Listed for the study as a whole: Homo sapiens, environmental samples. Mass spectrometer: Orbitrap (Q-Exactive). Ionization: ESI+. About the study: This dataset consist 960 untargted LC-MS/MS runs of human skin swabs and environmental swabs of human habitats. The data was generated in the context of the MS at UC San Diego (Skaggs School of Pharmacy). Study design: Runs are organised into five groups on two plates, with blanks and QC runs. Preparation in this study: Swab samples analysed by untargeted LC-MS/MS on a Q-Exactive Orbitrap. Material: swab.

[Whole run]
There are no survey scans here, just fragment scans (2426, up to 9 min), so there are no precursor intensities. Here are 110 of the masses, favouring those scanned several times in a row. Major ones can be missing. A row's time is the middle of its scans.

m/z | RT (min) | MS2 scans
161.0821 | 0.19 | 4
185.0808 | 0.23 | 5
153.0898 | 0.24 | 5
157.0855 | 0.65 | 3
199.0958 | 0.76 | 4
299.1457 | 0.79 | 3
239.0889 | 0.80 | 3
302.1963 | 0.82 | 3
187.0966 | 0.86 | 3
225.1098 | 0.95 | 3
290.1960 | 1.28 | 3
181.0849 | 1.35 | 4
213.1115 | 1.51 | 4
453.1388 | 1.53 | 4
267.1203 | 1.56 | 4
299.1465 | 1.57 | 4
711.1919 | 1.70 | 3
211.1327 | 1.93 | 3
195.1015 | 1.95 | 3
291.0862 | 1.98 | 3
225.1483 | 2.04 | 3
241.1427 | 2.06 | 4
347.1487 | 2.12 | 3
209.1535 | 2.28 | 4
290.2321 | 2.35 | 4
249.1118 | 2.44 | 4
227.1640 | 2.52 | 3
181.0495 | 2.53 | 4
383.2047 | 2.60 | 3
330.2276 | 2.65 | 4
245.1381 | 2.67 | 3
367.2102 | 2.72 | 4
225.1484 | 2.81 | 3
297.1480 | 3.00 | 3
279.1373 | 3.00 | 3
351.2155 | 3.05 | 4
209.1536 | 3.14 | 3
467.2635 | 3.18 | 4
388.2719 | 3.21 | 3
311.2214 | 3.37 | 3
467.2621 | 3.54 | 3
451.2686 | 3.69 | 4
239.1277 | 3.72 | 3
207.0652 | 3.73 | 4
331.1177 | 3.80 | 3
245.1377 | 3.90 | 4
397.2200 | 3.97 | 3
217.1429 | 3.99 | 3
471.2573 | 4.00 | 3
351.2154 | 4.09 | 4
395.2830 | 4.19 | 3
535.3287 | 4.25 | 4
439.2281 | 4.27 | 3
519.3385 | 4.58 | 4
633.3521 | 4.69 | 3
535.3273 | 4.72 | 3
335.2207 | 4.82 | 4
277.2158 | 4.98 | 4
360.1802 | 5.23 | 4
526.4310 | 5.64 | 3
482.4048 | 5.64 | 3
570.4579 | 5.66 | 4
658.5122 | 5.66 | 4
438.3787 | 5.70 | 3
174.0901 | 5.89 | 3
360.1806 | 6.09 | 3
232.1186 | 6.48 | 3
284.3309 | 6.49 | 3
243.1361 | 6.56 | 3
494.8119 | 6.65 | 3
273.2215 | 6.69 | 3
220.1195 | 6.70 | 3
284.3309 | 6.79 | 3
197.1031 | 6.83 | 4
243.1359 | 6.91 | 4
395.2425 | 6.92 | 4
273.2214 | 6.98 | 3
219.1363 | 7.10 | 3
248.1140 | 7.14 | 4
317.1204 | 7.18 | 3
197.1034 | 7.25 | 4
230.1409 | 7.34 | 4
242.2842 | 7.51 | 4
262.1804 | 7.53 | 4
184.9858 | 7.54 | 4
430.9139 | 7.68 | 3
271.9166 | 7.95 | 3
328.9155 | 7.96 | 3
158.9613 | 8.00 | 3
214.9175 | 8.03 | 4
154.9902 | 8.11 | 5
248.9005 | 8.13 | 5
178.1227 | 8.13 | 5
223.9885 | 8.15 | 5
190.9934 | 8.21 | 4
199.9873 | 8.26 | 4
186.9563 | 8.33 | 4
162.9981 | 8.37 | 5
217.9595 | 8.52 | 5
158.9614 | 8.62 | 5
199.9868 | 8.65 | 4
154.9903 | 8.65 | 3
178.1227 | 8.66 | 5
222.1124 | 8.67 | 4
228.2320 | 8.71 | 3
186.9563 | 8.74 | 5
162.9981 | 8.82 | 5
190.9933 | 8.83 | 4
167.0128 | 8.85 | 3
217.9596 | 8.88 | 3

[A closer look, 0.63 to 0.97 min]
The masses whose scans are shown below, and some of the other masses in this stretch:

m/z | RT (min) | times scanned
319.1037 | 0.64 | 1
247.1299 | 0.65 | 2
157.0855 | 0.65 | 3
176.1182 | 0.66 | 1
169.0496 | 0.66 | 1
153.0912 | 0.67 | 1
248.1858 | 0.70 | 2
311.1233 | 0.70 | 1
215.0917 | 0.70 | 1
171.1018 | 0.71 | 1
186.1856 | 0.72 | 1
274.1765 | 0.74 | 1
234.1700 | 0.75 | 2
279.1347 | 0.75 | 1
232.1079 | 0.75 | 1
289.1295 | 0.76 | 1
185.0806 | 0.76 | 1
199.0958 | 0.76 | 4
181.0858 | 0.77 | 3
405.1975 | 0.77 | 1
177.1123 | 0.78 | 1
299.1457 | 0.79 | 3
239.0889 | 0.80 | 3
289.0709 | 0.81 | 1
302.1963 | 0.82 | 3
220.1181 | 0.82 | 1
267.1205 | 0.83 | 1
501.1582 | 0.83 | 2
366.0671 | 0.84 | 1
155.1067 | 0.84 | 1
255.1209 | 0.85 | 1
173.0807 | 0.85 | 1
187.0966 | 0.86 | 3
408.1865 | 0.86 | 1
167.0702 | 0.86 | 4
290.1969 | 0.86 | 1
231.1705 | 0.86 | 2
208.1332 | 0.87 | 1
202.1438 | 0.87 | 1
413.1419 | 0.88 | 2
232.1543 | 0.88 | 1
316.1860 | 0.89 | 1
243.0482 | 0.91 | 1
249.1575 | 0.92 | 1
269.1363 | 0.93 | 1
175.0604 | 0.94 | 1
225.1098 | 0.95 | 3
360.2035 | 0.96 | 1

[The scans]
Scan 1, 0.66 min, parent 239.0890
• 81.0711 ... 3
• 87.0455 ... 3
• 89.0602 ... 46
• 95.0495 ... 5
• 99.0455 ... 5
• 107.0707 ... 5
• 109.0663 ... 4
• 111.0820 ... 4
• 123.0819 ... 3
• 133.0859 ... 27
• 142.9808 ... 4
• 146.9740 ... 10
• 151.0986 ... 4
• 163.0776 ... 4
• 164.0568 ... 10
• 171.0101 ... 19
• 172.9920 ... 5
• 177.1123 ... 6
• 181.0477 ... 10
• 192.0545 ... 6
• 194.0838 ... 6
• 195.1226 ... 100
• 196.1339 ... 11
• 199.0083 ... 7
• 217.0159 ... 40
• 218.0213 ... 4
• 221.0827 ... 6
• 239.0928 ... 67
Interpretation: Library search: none. Formula: undetermined. Mass differences fit C2H5NO2 to 164.0568. Small ions: 164.0568 C6H6N5O+, 133.0859 C6H13O3+, 107.0707 C4H11O3+, 95.0495 C6H7O+, 89.0602 C4H9O2+.

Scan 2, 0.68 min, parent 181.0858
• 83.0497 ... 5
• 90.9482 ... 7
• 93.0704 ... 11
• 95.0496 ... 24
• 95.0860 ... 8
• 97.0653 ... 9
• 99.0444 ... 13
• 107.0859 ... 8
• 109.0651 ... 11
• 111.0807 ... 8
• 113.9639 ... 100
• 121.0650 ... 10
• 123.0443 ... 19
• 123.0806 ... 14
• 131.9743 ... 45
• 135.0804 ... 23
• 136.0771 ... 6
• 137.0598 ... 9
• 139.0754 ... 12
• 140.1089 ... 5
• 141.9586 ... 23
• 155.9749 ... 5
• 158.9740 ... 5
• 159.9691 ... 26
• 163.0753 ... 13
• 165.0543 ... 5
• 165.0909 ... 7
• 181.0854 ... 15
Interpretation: Best ion formula, uncertain: C10H13O3+. Much of the strong signal is not assigned to this ion.

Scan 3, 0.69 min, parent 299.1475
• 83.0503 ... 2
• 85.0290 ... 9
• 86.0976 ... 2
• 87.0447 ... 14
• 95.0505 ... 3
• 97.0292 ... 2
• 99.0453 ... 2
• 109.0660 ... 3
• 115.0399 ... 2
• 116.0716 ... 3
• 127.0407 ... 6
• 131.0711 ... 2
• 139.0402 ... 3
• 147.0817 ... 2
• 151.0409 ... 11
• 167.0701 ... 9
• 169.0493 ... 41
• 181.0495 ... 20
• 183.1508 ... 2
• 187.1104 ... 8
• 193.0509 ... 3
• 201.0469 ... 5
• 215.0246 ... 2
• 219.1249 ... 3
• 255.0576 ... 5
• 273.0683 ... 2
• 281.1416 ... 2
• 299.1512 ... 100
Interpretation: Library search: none. Ranked ion formulas (unconfirmed): C15H23O6+ 0.23. Small ions: 131.0711 C6H11O3+, 87.0447 C4H7O2+, 85.0290 C4H5O2+.

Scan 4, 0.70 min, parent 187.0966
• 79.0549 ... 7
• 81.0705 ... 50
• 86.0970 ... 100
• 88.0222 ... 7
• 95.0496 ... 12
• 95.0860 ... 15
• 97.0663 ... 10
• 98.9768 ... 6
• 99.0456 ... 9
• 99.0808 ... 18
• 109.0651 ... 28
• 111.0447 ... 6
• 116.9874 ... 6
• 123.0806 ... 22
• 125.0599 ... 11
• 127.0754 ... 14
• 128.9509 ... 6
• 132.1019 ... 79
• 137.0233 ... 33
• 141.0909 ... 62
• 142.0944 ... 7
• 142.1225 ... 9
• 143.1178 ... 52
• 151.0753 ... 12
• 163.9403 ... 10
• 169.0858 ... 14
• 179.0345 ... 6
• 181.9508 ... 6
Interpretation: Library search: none. Formula: undetermined. Mass differences fit H2O to 169.0858, 2 H2O to 151.0753, CH2O2 to 141.0909, C2H4O2 to 127.0754. Small ions: 141.0909 C8H13O2+, 127.0754 C7H11O2+, 125.0599 C7H9O2+, 111.0447 C6H7O2+, 109.0651 C7H9O+, 99.0808 C6H11O+, 95.0860 C7H11+, 95.0496 C6H7O+, 81.0705 C6H9+, 79.0549 C6H7+.

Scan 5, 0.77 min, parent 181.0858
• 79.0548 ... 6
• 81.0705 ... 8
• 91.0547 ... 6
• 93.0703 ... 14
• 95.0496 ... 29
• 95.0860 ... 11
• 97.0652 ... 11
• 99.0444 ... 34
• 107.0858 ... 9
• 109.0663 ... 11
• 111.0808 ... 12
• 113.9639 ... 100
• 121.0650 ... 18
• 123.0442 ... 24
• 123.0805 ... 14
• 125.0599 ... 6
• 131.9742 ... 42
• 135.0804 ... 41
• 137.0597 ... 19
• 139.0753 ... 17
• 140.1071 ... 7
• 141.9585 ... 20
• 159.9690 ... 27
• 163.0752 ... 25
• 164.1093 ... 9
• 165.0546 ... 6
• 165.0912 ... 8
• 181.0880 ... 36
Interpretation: Best ion formula, uncertain: C10H13O3+. (p = 0.67).
Fragment ions: 181.0880 C10H13O3+ precursor; 165.0546 C9H9O3+; 163.0752 C10H11O2+; 139.0753 C8H11O2+; 137.0597 C8H9O2+; 125.0599 C7H9O2+; 123.0442 C7H7O2+; 121.0650 C8H9O+; 111.0808 C7H11O+; 107.0858 C8H11+; 99.0444 C5H7O2+; 97.0652 C6H9O+; 95.0860 C7H11+; 95.0496 C6H7O+; 93.0703 C7H9+; 91.0547 C7H7+; 81.0705 C6H9+; 79.0548 C6H7+

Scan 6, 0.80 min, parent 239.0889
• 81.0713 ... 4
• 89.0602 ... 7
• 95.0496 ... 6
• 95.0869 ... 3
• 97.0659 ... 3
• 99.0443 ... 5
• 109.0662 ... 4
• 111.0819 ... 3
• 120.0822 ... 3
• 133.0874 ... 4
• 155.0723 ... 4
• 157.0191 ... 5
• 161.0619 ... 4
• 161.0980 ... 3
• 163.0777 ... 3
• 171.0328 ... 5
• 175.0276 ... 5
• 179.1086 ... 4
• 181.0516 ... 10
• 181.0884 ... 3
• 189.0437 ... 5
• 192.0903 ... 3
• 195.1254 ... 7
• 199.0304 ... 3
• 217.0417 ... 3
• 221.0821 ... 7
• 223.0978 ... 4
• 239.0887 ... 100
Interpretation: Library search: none. Formula: undetermined. Small ions: 99.0443 C5H7O2+, 95.0496 C6H7O+, 89.0602 C4H9O2+.

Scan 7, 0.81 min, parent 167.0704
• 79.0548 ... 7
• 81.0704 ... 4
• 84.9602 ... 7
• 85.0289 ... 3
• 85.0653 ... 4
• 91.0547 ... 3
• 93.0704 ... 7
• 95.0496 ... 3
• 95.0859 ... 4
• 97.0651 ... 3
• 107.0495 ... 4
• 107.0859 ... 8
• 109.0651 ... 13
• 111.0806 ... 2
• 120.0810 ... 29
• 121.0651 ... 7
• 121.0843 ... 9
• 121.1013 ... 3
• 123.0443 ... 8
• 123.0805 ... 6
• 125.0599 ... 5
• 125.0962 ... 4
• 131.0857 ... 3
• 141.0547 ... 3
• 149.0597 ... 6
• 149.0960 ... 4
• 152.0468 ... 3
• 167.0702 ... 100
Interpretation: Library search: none. Formula: undetermined. Mass differences fit H2O to 149.0597, C2H2O to 125.0599, CH2O2 to 121.0651, C2H2O3 to 93.0704. Small ions: 141.0547 C7H9O3+, 125.0599 C7H9O2+, 123.0443 C7H7O2+, 121.0651 C8H9O+, 111.0806 C7H11O+, 109.0651 C7H9O+, 107.0859 C8H11+, 107.0495 C7H7O+, 97.0651 C6H9O+, 95.0859 C7H11+, 95.0496 C6H7O+, 93.0704 C7H9+, 91.0547 C7H7+, 85.0653 C5H9O+, 85.0289 C4H5O2+, 81.0704 C6H9+, 79.0548 C6H7+.

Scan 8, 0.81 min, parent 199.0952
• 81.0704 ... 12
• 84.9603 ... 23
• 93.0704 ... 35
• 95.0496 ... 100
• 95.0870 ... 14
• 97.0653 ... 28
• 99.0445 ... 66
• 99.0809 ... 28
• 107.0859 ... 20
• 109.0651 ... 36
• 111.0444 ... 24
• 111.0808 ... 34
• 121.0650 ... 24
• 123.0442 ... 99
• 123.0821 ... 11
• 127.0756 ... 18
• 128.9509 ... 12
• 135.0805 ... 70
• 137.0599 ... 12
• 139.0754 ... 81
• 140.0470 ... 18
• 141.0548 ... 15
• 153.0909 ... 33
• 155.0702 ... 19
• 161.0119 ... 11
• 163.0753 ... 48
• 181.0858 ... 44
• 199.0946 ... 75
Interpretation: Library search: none. Formula: undetermined. Mass differences fit H2O to 181.0858, 2 H2O to 163.0753, CH2O2 to 153.0909, C2H4O2 to 139.0754. Small ions: 155.0702 C8H11O3+, 141.0548 C7H9O3+, 127.0756 C7H11O2+, 123.0442 C7H7O2+, 121.0650 C8H9O+, 111.0808 C7H11O+, 111.0444 C6H7O2+, 109.0651 C7H9O+, 107.0859 C8H11+, 99.0809 C6H11O+, 99.0445 C5H7O2+, 97.0653 C6H9O+, 95.0496 C6H7O+, 93.0704 C7H9+, 81.0704 C6H9+.

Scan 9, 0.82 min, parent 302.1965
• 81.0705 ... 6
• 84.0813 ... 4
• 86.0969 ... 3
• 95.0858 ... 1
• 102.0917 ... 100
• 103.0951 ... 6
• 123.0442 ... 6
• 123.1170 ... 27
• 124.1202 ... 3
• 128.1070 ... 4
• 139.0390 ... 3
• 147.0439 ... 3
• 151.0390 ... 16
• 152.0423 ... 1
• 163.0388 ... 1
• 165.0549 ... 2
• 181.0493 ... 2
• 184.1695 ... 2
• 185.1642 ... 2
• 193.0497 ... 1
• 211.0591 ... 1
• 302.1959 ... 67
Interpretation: [M+H]+ of C15H27NO5; best candidate, uncertain: CC1(C)CC(OC(=O)CCC(=O)O)CC(C)(C)N1CCO. (p = 0.64).
Fragment ions: 302.1959 C15H28NO5+ precursor; 151.0390 C8H7O3+; 123.1170 C9H15+; 123.0442 C7H7O2+; 102.0917 C5H12NO+; 81.0705 C6H9+
Candidates for C15H27NO5 [M+H]+, with the chance of each: 64% CC1(C)CC(OC(=O)CCC(=O)O)CC(C)(C)N1CCO; 5% CC1(C)CC(O)CC(C)(C)N1CCOC(=O)CCC(=O)O; 4% CCON1C(C)(C)CC(OC(=O)CCC(=O)O)CC1(C)C; 3% CC(O)N1C(C)(C)CC(OC(=O)CCC(=O)O)CC1(C)C; 24% none of these

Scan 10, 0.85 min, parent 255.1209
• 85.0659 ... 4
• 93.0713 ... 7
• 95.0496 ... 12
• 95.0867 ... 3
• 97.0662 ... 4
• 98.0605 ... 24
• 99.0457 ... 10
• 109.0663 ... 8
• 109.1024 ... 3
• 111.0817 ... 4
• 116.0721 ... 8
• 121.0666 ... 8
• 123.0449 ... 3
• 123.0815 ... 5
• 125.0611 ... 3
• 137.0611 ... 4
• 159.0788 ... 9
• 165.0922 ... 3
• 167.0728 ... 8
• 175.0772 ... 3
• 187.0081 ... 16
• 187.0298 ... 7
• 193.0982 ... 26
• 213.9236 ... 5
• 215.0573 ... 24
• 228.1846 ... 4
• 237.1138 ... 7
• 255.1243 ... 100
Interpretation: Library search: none. Formula: undetermined. Small ions: 98.0605 C5H8NO+.

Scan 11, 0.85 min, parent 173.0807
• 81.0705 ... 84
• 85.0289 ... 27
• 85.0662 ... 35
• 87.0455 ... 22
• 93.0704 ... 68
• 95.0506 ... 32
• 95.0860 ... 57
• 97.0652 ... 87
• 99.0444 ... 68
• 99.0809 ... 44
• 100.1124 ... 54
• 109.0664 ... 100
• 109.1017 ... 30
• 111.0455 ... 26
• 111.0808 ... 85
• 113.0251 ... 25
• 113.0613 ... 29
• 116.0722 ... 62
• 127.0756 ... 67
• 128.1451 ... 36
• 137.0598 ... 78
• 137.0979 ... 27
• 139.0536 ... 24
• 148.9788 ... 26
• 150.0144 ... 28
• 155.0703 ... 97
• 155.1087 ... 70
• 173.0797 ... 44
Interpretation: C8H13O4+; most likely C8H12O4 as [M+H]+. No structure assigned.

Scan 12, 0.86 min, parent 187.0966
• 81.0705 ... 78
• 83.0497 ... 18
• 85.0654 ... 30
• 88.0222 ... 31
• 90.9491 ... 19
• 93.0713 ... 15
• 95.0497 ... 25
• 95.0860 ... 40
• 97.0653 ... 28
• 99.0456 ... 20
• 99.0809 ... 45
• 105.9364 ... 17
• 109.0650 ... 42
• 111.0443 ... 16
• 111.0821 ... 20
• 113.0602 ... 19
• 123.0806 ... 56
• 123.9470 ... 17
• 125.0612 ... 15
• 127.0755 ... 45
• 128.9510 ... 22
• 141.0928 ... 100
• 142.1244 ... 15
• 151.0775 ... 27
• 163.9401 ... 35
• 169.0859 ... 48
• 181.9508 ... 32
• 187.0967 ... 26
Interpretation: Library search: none. Formula: undetermined. Mass differences fit H2O to 169.0859, C2H4O2 to 127.0755. Small ions: 127.0755 C7H11O2+, 113.0602 C6H9O2+, 111.0443 C6H7O2+, 109.0650 C7H9O+, 99.0809 C6H11O+, 97.0653 C6H9O+, 95.0860 C7H11+, 95.0497 C6H7O+, 85.0654 C5H9O+, 83.0497 C5H7O+, 81.0705 C6H9+.

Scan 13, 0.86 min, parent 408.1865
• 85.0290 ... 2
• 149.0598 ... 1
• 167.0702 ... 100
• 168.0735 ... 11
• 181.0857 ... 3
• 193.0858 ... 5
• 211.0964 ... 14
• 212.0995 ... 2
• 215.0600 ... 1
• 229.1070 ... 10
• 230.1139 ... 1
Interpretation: [M+NH4]+ of C17H26O10; a weak lead is COc1cc(CC(O)CO)cc(OC)c1OC1OC(CO)C(O)C(O)C1O or something close to it. (p = 0.53).
Fragment ions: 229.1070 C11H17O5+; 211.0964 C11H15O4+; 193.0858 C11H13O3+; 167.0702 C9H11O3+

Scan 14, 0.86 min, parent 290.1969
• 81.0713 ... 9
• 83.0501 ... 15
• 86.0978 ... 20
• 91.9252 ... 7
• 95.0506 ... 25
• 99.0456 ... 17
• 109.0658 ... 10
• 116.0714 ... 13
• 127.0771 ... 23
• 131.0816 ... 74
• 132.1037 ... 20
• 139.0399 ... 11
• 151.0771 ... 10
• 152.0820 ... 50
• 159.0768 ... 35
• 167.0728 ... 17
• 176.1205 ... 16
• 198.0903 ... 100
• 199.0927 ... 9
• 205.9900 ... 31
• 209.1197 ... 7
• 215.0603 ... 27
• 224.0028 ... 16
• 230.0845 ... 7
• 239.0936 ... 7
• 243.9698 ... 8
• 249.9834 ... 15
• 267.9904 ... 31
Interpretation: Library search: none. Formula: undetermined. Small ions: 152.0820 C7H10N3O+.

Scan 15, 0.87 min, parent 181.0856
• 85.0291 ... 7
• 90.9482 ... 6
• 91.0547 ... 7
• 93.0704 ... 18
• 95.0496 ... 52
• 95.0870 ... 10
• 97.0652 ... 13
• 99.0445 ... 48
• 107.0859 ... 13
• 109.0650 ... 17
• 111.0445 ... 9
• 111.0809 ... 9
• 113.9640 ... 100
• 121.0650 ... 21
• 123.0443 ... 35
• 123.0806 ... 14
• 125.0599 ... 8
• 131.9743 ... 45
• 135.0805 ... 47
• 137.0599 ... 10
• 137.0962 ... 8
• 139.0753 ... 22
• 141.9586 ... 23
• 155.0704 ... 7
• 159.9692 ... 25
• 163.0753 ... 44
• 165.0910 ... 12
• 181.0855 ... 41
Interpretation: Best ion formula, uncertain: C10H13O3+. (p = 0.67).
Fragment ions: 181.0855 C10H13O3+ precursor; 163.0753 C10H11O2+; 155.0704 C8H11O3+; 139.0753 C8H11O2+; 137.0962 C9H13O+; 137.0599 C8H9O2+; 125.0599 C7H9O2+; 123.0443 C7H7O2+; 121.0650 C8H9O+; 111.0809 C7H11O+; 111.0445 C6H7O2+; 109.0650 C7H9O+; 107.0859 C8H11+; 99.0445 C5H7O2+; 97.0652 C6H9O+; 95.0496 C6H7O+; 93.0704 C7H9+; 91.0547 C7H7+; 85.0291 C4H5O2+

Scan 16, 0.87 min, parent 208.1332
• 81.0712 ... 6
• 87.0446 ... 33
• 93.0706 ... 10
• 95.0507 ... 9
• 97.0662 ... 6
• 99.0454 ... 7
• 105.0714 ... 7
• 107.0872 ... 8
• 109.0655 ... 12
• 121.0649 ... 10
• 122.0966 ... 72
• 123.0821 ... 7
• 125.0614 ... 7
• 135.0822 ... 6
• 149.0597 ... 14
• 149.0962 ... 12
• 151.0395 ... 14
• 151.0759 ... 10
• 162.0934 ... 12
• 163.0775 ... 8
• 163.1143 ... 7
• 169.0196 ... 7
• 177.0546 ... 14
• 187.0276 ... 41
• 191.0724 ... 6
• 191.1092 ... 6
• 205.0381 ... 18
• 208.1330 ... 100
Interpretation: Ion formula C12H18NO2+; adduct and structure open. This scan alone may not settle the call. (p = 0.97).
Fragment ions: 208.1330 C12H18NO2+ precursor; 151.0759 C9H11O2+; 149.0962 C10H13O+; 149.0597 C9H9O2+; 122.0966 C8H12N+; 121.0649 C8H9O+; 109.0655 C7H9O+; 93.0706 C7H9+; 87.0446 C4H7O2+

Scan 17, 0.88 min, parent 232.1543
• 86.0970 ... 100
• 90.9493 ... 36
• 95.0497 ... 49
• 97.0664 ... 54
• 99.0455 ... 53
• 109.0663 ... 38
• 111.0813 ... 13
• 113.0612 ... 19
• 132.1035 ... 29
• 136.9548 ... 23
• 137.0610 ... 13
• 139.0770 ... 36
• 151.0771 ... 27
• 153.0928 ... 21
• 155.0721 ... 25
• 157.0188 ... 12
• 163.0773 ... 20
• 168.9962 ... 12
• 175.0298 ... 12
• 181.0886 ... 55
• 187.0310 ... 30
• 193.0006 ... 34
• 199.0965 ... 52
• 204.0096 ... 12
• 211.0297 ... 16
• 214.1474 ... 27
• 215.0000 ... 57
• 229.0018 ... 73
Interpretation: Ion formula C11H22NO4+; adduct and structure open. Much of the strong signal is not assigned to this ion.

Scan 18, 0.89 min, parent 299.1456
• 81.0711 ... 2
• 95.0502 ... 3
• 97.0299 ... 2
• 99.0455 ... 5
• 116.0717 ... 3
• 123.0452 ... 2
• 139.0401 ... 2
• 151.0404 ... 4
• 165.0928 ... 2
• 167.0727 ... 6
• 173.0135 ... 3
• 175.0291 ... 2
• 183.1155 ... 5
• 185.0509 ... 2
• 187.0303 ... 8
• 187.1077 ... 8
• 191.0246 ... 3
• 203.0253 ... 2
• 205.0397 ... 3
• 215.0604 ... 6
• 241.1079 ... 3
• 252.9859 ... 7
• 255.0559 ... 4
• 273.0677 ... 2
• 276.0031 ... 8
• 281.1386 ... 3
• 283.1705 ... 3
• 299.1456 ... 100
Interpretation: Best ion formula, uncertain: C13H24NaO6+. This scan alone may not settle the call.

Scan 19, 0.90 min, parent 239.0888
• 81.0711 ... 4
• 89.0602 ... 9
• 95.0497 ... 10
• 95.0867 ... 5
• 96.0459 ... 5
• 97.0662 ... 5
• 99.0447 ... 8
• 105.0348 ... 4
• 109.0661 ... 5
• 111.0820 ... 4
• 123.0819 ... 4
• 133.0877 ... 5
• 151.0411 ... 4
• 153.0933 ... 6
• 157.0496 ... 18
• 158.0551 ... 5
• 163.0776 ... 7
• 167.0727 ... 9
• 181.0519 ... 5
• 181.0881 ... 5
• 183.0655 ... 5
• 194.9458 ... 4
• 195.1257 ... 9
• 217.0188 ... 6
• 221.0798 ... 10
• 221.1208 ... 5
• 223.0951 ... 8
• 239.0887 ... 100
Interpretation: C10H16NaO5+; most likely C10H16O5 as [M+Na]+. No structure assigned.

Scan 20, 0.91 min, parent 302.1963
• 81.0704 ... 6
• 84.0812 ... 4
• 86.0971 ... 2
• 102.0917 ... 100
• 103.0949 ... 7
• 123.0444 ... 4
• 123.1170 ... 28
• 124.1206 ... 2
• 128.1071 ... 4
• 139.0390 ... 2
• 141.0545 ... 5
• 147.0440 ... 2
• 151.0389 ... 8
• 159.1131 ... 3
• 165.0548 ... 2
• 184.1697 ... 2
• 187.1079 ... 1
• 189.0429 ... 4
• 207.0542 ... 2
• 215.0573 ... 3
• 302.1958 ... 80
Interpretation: [M+H]+ of C15H27NO5, probably CC1(C)CC(OC(=O)CCC(=O)O)CC(C)(C)N1CCO. (p = 0.71).
Fragment ions: 302.1958 C15H28NO5+ precursor; 151.0389 C8H7O3+; 141.0545 C7H9O3+; 123.1170 C9H15+; 102.0917 C5H12NO+; 81.0704 C6H9+
Candidates for C15H27NO5 [M+H]+, with the chance of each: 71% CC1(C)CC(OC(=O)CCC(=O)O)CC(C)(C)N1CCO; 29% none of these

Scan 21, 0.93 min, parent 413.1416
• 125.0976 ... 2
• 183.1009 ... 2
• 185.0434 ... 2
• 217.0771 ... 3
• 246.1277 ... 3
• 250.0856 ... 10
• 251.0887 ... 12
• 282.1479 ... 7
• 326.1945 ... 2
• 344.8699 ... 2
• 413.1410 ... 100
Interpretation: Elutes with scan 13, and the two masses fit one molecule, C17H26O10, as [M+NH4]+ there and [M+Na]+ here. The ion is then C17H26NaO10+.

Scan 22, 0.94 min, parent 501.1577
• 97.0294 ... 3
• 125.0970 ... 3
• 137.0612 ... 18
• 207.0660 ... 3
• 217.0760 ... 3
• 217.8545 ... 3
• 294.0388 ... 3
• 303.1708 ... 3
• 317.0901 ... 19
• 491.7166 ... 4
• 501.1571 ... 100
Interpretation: Ion formula C20H30NaO13+; adduct and structure open. This scan alone may not settle the call.

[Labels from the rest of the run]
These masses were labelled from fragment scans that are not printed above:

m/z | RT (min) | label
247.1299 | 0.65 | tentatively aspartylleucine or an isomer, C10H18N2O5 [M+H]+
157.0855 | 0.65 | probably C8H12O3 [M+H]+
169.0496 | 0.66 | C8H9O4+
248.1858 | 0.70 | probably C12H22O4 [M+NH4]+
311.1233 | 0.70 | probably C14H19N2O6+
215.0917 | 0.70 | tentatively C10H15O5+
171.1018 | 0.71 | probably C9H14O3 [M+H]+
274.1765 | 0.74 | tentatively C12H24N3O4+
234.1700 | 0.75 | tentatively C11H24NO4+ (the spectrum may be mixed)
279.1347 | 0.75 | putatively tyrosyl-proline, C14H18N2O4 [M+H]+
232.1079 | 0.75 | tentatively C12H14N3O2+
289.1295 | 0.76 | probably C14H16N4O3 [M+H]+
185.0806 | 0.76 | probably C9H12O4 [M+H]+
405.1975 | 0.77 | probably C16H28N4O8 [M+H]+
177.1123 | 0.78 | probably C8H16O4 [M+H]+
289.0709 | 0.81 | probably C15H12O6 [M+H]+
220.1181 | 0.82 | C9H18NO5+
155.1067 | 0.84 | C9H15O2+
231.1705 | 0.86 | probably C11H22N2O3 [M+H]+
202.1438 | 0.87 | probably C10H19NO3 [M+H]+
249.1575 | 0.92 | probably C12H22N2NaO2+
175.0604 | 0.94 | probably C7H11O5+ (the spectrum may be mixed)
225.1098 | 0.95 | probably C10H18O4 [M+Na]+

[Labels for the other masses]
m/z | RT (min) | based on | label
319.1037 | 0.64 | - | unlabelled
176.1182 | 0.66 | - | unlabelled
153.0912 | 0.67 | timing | probably [M+H-H2O]+ of the molecule that gives 171.1018 (C9H14O3)
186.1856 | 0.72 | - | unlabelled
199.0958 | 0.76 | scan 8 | unlabelled
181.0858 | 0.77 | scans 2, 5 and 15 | tentatively C10H13O3+ (the spectrum may be mixed)
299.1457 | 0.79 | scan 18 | tentatively C13H24NaO6+
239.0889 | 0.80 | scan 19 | probably C10H16O5 [M+Na]+
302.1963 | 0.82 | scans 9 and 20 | likely CC1(C)CC(OC(=O)CCC(=O)O)CC(C)(C)N1CCO, C15H27NO5 [M+H]+, usually a lab contaminant
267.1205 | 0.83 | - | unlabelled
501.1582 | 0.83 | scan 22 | probably C20H30NaO13+
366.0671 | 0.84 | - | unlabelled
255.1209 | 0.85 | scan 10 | unlabelled
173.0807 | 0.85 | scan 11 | probably C8H12O4 [M+H]+
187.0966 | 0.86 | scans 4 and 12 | unlabelled
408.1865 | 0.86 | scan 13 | tentatively COc1cc(CC(O)CO)cc(OC)c1OC1OC(CO)C(O)C(O)C1O or an isomer, C17H26O10 [M+NH4]+
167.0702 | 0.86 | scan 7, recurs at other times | unlabelled (perhaps background, or a peak's tail)
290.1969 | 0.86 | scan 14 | unlabelled
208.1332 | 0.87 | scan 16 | probably C12H18NO2+
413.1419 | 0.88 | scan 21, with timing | probably [M+Na]+ of the molecule that gives 408.1865 (tentatively COc1cc(CC(O)CO)cc(OC)c1OC1OC(CO)C(O)C(O)C1O or an isomer)
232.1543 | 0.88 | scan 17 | probably C11H22NO4+ (the spectrum may be mixed)
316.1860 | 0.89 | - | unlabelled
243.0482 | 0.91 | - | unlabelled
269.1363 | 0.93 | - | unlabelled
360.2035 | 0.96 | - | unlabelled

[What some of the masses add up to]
- At 0.71 min, 2 masses probably come from one molecule, C9H14O3: 171.1018 [M+H]+ and 153.0912 [M+H-H2O]+.
- At 0.86 min, 2 masses probably come from one molecule, tentatively COc1cc(CC(O)CO)cc(OC)c1OC1OC(CO)C(O)C(O)C1O or an isomer (C17H26O10): 408.1865 [M+NH4]+ and 413.1419 [M+Na]+.